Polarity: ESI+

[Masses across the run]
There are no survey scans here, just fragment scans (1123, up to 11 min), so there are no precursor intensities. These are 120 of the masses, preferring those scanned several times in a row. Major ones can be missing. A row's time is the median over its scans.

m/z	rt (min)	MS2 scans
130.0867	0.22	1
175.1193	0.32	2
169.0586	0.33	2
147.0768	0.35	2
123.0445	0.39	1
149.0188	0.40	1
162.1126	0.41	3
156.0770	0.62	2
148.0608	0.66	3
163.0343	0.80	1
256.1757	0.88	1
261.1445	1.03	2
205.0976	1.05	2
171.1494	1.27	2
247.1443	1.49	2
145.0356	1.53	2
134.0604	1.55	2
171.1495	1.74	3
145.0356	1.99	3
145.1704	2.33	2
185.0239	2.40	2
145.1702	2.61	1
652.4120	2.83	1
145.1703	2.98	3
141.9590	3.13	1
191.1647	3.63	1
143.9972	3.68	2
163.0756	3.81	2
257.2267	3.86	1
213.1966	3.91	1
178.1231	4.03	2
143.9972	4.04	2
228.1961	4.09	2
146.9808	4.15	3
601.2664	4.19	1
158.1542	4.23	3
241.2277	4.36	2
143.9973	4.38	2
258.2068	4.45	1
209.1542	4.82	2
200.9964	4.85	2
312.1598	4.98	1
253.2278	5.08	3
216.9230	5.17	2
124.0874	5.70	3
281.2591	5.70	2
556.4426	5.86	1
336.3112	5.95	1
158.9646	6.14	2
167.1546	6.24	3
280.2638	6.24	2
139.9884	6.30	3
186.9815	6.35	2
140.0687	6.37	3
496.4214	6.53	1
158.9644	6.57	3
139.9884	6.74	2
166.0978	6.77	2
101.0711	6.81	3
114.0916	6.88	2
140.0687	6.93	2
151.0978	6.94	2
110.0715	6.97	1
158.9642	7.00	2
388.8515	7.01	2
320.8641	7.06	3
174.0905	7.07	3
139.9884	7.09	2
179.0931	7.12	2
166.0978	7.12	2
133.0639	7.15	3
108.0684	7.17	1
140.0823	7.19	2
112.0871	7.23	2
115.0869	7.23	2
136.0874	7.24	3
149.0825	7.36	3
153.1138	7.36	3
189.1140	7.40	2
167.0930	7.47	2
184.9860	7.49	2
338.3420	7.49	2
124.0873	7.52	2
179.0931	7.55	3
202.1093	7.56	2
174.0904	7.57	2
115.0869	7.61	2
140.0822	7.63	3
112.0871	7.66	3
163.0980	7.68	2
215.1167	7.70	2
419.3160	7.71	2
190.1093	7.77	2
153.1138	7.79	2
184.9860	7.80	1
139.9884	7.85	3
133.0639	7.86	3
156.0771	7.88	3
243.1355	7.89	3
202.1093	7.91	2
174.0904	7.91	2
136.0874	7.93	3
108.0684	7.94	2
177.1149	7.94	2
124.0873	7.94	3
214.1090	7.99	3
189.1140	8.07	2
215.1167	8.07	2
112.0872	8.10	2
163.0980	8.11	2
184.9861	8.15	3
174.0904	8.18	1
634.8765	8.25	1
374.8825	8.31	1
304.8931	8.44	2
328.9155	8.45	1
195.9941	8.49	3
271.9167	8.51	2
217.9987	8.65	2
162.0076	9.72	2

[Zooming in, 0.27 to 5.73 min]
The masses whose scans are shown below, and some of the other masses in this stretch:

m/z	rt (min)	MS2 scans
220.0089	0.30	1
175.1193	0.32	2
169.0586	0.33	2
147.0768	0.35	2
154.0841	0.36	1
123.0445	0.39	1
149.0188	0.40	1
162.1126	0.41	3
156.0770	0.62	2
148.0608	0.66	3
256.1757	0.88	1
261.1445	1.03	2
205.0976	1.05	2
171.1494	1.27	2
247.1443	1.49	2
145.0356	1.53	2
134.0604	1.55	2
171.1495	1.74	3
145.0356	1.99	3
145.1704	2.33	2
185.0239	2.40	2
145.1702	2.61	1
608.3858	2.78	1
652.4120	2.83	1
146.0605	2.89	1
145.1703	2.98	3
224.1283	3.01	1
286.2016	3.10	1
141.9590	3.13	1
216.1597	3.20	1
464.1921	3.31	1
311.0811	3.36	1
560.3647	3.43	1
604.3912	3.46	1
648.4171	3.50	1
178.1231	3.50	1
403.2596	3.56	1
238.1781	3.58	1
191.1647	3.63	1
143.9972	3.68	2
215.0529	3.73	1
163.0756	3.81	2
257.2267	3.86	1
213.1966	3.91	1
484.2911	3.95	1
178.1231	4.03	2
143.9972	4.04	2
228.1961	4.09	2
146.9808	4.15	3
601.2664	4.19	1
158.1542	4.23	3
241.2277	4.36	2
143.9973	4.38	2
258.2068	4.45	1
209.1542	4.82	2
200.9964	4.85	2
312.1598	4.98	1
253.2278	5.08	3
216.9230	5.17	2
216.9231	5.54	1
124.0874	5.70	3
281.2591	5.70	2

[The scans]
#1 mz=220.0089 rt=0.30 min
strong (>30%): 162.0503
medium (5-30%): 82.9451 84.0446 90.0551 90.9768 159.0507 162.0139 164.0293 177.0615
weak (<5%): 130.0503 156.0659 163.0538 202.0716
No confident formula. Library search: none.

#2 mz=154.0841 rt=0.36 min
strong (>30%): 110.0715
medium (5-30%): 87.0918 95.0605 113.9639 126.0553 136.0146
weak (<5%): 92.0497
Ion formula C6H13NNaO2+; adduct and structure open. This ion alone may not settle the call.

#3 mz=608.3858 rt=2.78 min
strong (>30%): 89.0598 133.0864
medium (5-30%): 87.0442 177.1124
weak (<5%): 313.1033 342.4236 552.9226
C26H54O14, seen as [M+NH4]+; assigned to HO-PEG13-OH, OCCOCCOCCOCCOCCOCCOCCOCCOCCOCCOCCOCCOCCO. Estimated probability 0.95. Likely class: Organooxygen compounds.
Peak formulas, by exact mass: 87.0442 = C4H7O2+ | 89.0598 = C4H9O2+ | 133.0864 = C6H13O3+ | 177.1124 = C8H17O4+
Chance of each structure for C26H54O14 [M+NH4]+: HO-PEG13-OH, OCCOCCOCCOCCOCCOCCOCCOCCOCCOCCOCCOCCOCCO 0.95 | something else 0.05

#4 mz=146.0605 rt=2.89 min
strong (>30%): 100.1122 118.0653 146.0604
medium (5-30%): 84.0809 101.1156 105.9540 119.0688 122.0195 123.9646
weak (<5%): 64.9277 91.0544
Ion formula C9H8NO+; adduct and structure open. Estimated probability 1.00. Likely class: Indoles and derivatives.
Peak formulas, by exact mass: 91.0544 = C7H7+ loss of C2HNO | 118.0653 = C8H8N+ loss of CO | 146.0604 = C9H8NO+ precursor

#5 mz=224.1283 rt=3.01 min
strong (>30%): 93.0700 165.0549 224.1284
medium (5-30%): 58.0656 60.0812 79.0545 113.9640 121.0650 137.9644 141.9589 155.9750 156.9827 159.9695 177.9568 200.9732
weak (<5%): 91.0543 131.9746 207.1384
Ion formula C12H18NO3+; adduct and structure open. Estimated probability 1.00.
Peak formulas, by exact mass: 58.0656 = C3H8N+ | 60.0812 = C3H10N+ | 79.0545 = C6H7+ | 91.0543 = C7H7+ | 93.0700 = C7H9+ | 121.0650 = C8H9O+ | 165.0549 = C9H9O3+ loss of C3H9N | 224.1284 = C12H18NO3+ precursor

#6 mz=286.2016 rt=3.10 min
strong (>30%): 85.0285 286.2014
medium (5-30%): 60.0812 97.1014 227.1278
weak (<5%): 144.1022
Ion formula C15H28NO4+; adduct and structure open. Estimated probability 1.00.
Peak formulas, by exact mass: 60.0812 = C3H10N+ | 85.0285 = C4H5O2+ | 97.1014 = C7H13+ | 144.1022 = C7H14NO2+ | 227.1278 = C12H19O4+ loss of C3H9N | 286.2014 = C15H28NO4+ precursor

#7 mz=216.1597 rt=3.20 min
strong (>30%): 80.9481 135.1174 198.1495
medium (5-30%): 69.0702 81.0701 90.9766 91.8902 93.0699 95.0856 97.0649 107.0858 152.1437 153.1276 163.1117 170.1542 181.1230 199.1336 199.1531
Ion formula C11H22NO3+; adduct and structure open. Estimated probability 1.00.
Peak formulas, by exact mass: 69.0702 = C5H9+ | 81.0701 = C6H9+ | 93.0699 = C7H9+ | 95.0856 = C7H11+ | 97.0649 = C6H9O+ | 107.0858 = C8H11+ | 135.1174 = C10H15+ | 152.1437 = C10H18N+ loss of CH2O2 + H2O | 153.1276 = C10H17O+ loss of CH5NO2 | 163.1117 = C11H15O+ loss of 2 H2O + NH3 | 170.1542 = C10H20NO+ loss of CH2O2 | 181.1230 = C11H17O2+ loss of H2O + NH3 | 198.1495 = C11H20NO2+ loss of H2O | 199.1336 = C11H19O3+ loss of NH3

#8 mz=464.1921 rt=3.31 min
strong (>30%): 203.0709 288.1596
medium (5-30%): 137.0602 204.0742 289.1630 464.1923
Likely formula C23H29NO9 ([M+H]+, ion C23H30NO9+). Estimated probability 0.98. Likely class: Organooxygen compounds.
Peak formulas, by exact mass: 137.0602 = C8H9O2+ | 203.0709 = C12H11O3+ | 288.1596 = C17H22NO3+ | 464.1923 = C23H30NO9+ precursor
Chance of each structure for C23H29NO9 [M+H]+: COc1cc(C=CC=CC(=O)N2CCCCC2)ccc1OC1OC(C(=O)O)C(O)C(O)C1O (in silico) 0.21 | COc1ccc(C=CC=CC(=O)N2CCCCC2)cc1OC1OC(C(=O)O)C(O)C(O)C1O (in silico) 0.03 | something else 0.76

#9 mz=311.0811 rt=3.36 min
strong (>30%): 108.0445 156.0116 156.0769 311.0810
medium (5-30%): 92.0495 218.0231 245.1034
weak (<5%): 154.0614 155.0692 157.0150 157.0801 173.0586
C12H14N4O4S, seen as [M+H]+. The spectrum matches Sulfadimethoxine, n1c(NS(=O)(=O)c2ccc(N)cc2)cc(OC)nc1OC (MSI level 2). The isomer Sulfadoxine (COc1ncnc(NS(=O)(=O)c2ccc(N)cc2)c1OC) fits about as well.
Peak formulas, by exact mass: 92.0495 = C6H6N+ | 108.0445 = C6H6NO+ | 154.0614 = C6H8N3O2+ | 156.0116 = C6H6NO2S+ | 156.0769 = C6H10N3O2+ | 218.0231 = C6H8N3O4S+ loss of C6H7N | 245.1034 = C12H13N4O2+ loss of H2O2S | 311.0810 = C12H15N4O4S+ precursor

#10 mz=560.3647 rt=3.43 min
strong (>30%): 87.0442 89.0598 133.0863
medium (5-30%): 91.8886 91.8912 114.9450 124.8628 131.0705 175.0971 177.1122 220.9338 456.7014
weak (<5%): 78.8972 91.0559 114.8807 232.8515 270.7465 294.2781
Likely formula C25H50O12 ([M+NH4]+, ion C25H54NO12+). Estimated probability 0.94.
Peak formulas, by exact mass: 87.0442 = C4H7O2+ | 89.0598 = C4H9O2+ | 131.0705 = C6H11O3+ | 133.0863 = C6H13O3+ | 175.0971 = C8H15O4+ | 177.1122 = C8H17O4+
Chance of each structure for C25H50O12 [M+NH4]+: C=CCOCCOCCOCCOCCOCCOCCOCCOCCOCCOCCOCCO 0.44 | CC(C)(C)OC(=O)CCOCCOCCOCCOCCOCCOCCOCCOCCOCCO 0.05 | C=C(C)OCCOCCOCCOCCOCCOCCOCCOCCOCCOCCOCCO (in silico) 0.03 | something else 0.48

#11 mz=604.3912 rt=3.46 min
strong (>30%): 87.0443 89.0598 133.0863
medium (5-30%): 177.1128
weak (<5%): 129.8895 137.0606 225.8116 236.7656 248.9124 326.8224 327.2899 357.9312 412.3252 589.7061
Likely formula C27H54O13 ([M+NH4]+, ion C27H58NO13+). Estimated probability 0.94.
Peak formulas, by exact mass: 87.0443 = C4H7O2+ | 89.0598 = C4H9O2+ | 133.0863 = C6H13O3+ | 137.0606 = C8H9O2+ | 177.1128 = C8H17O4+ | 327.2899 = C20H39O3+
Chance of each structure for C27H54O13 [M+NH4]+: CC(C)(C)OC(=O)CCOCCOCCOCCOCCOCCOCCOCCOCCOCCOCCO 0.29 | C=CCOCCOCCOCCOCCOCCOCCOCCOCCOCCOCCOCCOCCO 0.14 | COC(=O)CCOCCOCCOCCOCCOCCOCCOCCOCCOCCOCCOC(C)C 0.08 | something else 0.49

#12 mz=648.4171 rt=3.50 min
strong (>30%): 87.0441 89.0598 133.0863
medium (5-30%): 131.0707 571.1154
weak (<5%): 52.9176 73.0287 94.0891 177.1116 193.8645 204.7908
Likely formula C29H58O14 ([M+NH4]+, ion C29H62NO14+). Estimated probability 0.94.
Peak formulas, by exact mass: 73.0287 = C3H5O2+ | 87.0441 = C4H7O2+ | 89.0598 = C4H9O2+ | 131.0707 = C6H11O3+ | 133.0863 = C6H13O3+ | 177.1116 = C8H17O4+
Chance of each structure for C29H58O14 [M+NH4]+: COC(=O)CCOCCOCCOCCOCCOCCOCCOCCOCCOCCOCCOCCOC(C)C 0.24 | C=CCOCCOCCOCCOCCOCCOCCOCCOCCOCCOCCOCCOCCOCCO 0.20 | CC(C)(C)OC(=O)CCOCCOCCOCCOCCOCCOCCOCCOCCOCCOCCOCCO 0.07 | something else 0.49

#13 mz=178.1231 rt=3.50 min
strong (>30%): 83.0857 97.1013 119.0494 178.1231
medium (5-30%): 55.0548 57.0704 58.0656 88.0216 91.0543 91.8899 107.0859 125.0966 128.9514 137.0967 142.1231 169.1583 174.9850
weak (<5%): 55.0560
Ion formula C11H16NO+; adduct and structure open. Estimated probability 0.94.
Peak formulas, by exact mass: 55.0548 = C4H7+ | 57.0704 = C4H9+ | 58.0656 = C3H8N+ | 83.0857 = C6H11+ loss of C5H5NO | 91.0543 = C7H7+ loss of C4H9NO | 97.1013 = C7H13+ loss of C4H3NO | 107.0859 = C8H11+ loss of C3H5NO | 119.0494 = C8H7O+ loss of C3H9N | 125.0966 = C8H13O+ loss of C3H3N | 137.0967 = C9H13O+ loss of C2H3N | 178.1231 = C11H16NO+ precursor

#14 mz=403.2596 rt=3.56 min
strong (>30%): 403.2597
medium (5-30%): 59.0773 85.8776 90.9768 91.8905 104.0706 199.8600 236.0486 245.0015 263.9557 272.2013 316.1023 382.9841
Best ion formula, uncertain: C23H35N2O4+.

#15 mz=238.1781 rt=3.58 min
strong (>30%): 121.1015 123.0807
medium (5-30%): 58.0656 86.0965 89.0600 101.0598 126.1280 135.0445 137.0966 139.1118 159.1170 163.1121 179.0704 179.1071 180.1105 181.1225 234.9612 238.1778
Ion formula C12H25NNaO2+; adduct and structure open. This ion alone may not settle the call. Estimated probability 0.98.
Peak formulas, by exact mass: 58.0656 = C3H8N+ | 86.0965 = C5H12N+ | 101.0598 = C5H9O2+ | 121.1015 = C9H13+ | 123.0807 = C8H11O+ | 126.1280 = C8H16N+ | 137.0966 = C9H13O+ | 139.1118 = C9H15O+ | 238.1778 = C12H25NNaO2+ precursor

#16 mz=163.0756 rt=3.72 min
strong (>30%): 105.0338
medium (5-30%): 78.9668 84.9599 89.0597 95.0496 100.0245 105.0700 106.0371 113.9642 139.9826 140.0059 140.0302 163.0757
Ion formula C10H11O2+; adduct and structure open.

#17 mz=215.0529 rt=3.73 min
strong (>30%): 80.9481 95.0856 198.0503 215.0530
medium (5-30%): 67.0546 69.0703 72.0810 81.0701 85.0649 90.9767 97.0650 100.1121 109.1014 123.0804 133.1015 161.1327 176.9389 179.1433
Small ions: 85.0649 C5H9O+. No confident formula. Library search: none.

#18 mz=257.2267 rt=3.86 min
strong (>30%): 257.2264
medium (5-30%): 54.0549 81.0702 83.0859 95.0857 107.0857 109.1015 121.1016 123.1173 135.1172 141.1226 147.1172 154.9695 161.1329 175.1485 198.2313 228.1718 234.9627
Best ion formula, uncertain: C19H29+. Estimated probability 0.83.
Peak formulas, by exact mass: 81.0702 = C6H9+ | 83.0859 = C6H11+ | 95.0857 = C7H11+ | 107.0857 = C8H11+ | 109.1015 = C8H13+ | 121.1016 = C9H13+ | 123.1173 = C9H15+ | 135.1172 = C10H15+ | 147.1172 = C11H15+ | 161.1329 = C12H17+ loss of C7H12 | 175.1485 = C13H19+ loss of C6H10 | 257.2264 = C19H29+ precursor

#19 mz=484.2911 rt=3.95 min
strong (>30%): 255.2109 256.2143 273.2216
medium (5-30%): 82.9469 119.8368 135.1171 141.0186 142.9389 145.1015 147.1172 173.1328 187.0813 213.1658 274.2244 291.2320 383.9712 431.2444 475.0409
[M+NH4]+ of C25H38O8; probably Androsterone glucuronide, CC12CCC3C(CCC4CC(OC5OC(C(=O)O)C(O)C(O)C5O)CCC43C)C1CCC2=O or a near isomer. Estimated probability 0.72. Likely class: Steroids and steroid derivatives.
Peak formulas, by exact mass: 135.1171 = C10H15+ | 141.0186 = C6H5O4+ | 145.1015 = C11H13+ | 147.1172 = C11H15+ | 173.1328 = C13H17+ | 255.2109 = C19H27+ | 273.2216 = C19H29O+ | 291.2320 = C19H31O2+ | 431.2444 = C25H35O6+ loss of 2 H2O + NH3

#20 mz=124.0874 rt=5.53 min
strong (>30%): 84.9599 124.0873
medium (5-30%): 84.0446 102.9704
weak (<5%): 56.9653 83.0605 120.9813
Best ion formula, uncertain: C6H10N3+. May be an in-source fragment.

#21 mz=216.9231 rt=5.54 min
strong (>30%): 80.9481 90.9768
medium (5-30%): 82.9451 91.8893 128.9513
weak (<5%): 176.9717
Reads as salt cluster ion (C2O2ClF3Na3+). Estimated probability 0.97.

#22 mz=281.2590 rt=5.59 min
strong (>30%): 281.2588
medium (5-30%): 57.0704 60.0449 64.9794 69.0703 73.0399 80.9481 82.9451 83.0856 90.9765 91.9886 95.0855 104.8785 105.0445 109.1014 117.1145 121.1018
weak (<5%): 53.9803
Best ion formula, uncertain: C17H33N2O+. Estimated probability 0.51.
Peak formulas, by exact mass: 57.0704 = C4H9+ | 60.0449 = C2H6NO+ | 69.0703 = C5H9+ | 73.0399 = C2H5N2O+ | 83.0856 = C6H11+ | 95.0855 = C7H11+ | 109.1014 = C8H13+ | 121.1018 = C9H13+ | 281.2588 = C17H33N2O+ precursor

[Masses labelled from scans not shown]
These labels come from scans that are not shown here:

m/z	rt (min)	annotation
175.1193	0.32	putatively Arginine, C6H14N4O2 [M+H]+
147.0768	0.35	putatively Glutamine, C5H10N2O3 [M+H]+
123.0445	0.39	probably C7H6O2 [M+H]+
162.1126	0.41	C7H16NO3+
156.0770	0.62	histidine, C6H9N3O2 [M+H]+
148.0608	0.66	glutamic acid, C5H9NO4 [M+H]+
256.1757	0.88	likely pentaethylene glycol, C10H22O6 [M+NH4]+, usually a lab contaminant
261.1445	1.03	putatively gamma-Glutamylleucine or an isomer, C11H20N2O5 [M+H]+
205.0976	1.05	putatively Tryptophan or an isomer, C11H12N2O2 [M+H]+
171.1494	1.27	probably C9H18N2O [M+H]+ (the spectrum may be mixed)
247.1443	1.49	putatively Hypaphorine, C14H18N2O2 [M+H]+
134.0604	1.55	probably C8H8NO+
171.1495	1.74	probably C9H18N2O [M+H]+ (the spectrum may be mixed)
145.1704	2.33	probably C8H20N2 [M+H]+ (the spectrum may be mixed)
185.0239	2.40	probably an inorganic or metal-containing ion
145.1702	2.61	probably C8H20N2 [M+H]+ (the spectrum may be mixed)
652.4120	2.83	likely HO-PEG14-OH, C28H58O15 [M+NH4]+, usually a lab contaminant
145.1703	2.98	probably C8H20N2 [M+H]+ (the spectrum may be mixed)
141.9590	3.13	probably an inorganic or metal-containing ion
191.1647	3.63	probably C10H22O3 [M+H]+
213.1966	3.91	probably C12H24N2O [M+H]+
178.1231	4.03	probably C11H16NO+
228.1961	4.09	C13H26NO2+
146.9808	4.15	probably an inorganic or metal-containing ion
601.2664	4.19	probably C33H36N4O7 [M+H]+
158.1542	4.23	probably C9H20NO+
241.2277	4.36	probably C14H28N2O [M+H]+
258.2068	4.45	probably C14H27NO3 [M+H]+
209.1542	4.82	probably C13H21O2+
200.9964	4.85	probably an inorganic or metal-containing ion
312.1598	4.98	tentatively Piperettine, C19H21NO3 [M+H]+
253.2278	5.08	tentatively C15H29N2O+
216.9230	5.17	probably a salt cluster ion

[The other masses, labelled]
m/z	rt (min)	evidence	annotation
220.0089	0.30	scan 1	unlabelled
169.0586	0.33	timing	probably [M+Na]+ of the molecule that gives 147.0768 (putatively Glutamine)
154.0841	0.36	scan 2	probably C6H13NNaO2+
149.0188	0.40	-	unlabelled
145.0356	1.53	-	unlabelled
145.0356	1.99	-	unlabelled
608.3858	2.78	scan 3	HO-PEG13-OH, C26H54O14 [M+NH4]+, usually a lab contaminant
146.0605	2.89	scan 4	C9H8NO+
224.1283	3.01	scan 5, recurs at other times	C12H18NO3+ (perhaps background, or a peak's tail)
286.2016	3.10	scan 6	C15H28NO4+
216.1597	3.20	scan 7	C11H22NO3+
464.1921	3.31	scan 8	probably C23H29NO9 [M+H]+
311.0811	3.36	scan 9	putatively Sulfadimethoxine or an isomer, C12H14N4O4S [M+H]+, often an added standard
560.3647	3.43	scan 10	probably C25H50O12 [M+NH4]+
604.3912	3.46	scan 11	probably C27H54O13 [M+NH4]+
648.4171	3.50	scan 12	probably C29H58O14 [M+NH4]+
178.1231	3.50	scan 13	C11H16NO+
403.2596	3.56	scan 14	tentatively C23H35N2O4+
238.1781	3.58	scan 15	probably C12H25NNaO2+
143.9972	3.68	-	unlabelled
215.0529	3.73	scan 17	unlabelled
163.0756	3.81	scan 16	probably C10H11O2+
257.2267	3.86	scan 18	tentatively C19H29+
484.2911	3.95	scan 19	likely Androsterone glucuronide or an isomer, C25H38O8 [M+NH4]+
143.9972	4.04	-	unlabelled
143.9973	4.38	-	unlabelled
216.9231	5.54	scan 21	probably a salt cluster ion
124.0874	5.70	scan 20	tentatively C6H10N3+
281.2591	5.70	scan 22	tentatively C17H33N2O+

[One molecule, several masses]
- At 0.35 min, 2 masses probably come from one molecule, putatively Glutamine (C5H10N2O3): 147.0768 [M+H]+ and 169.0586 [M+Na]+.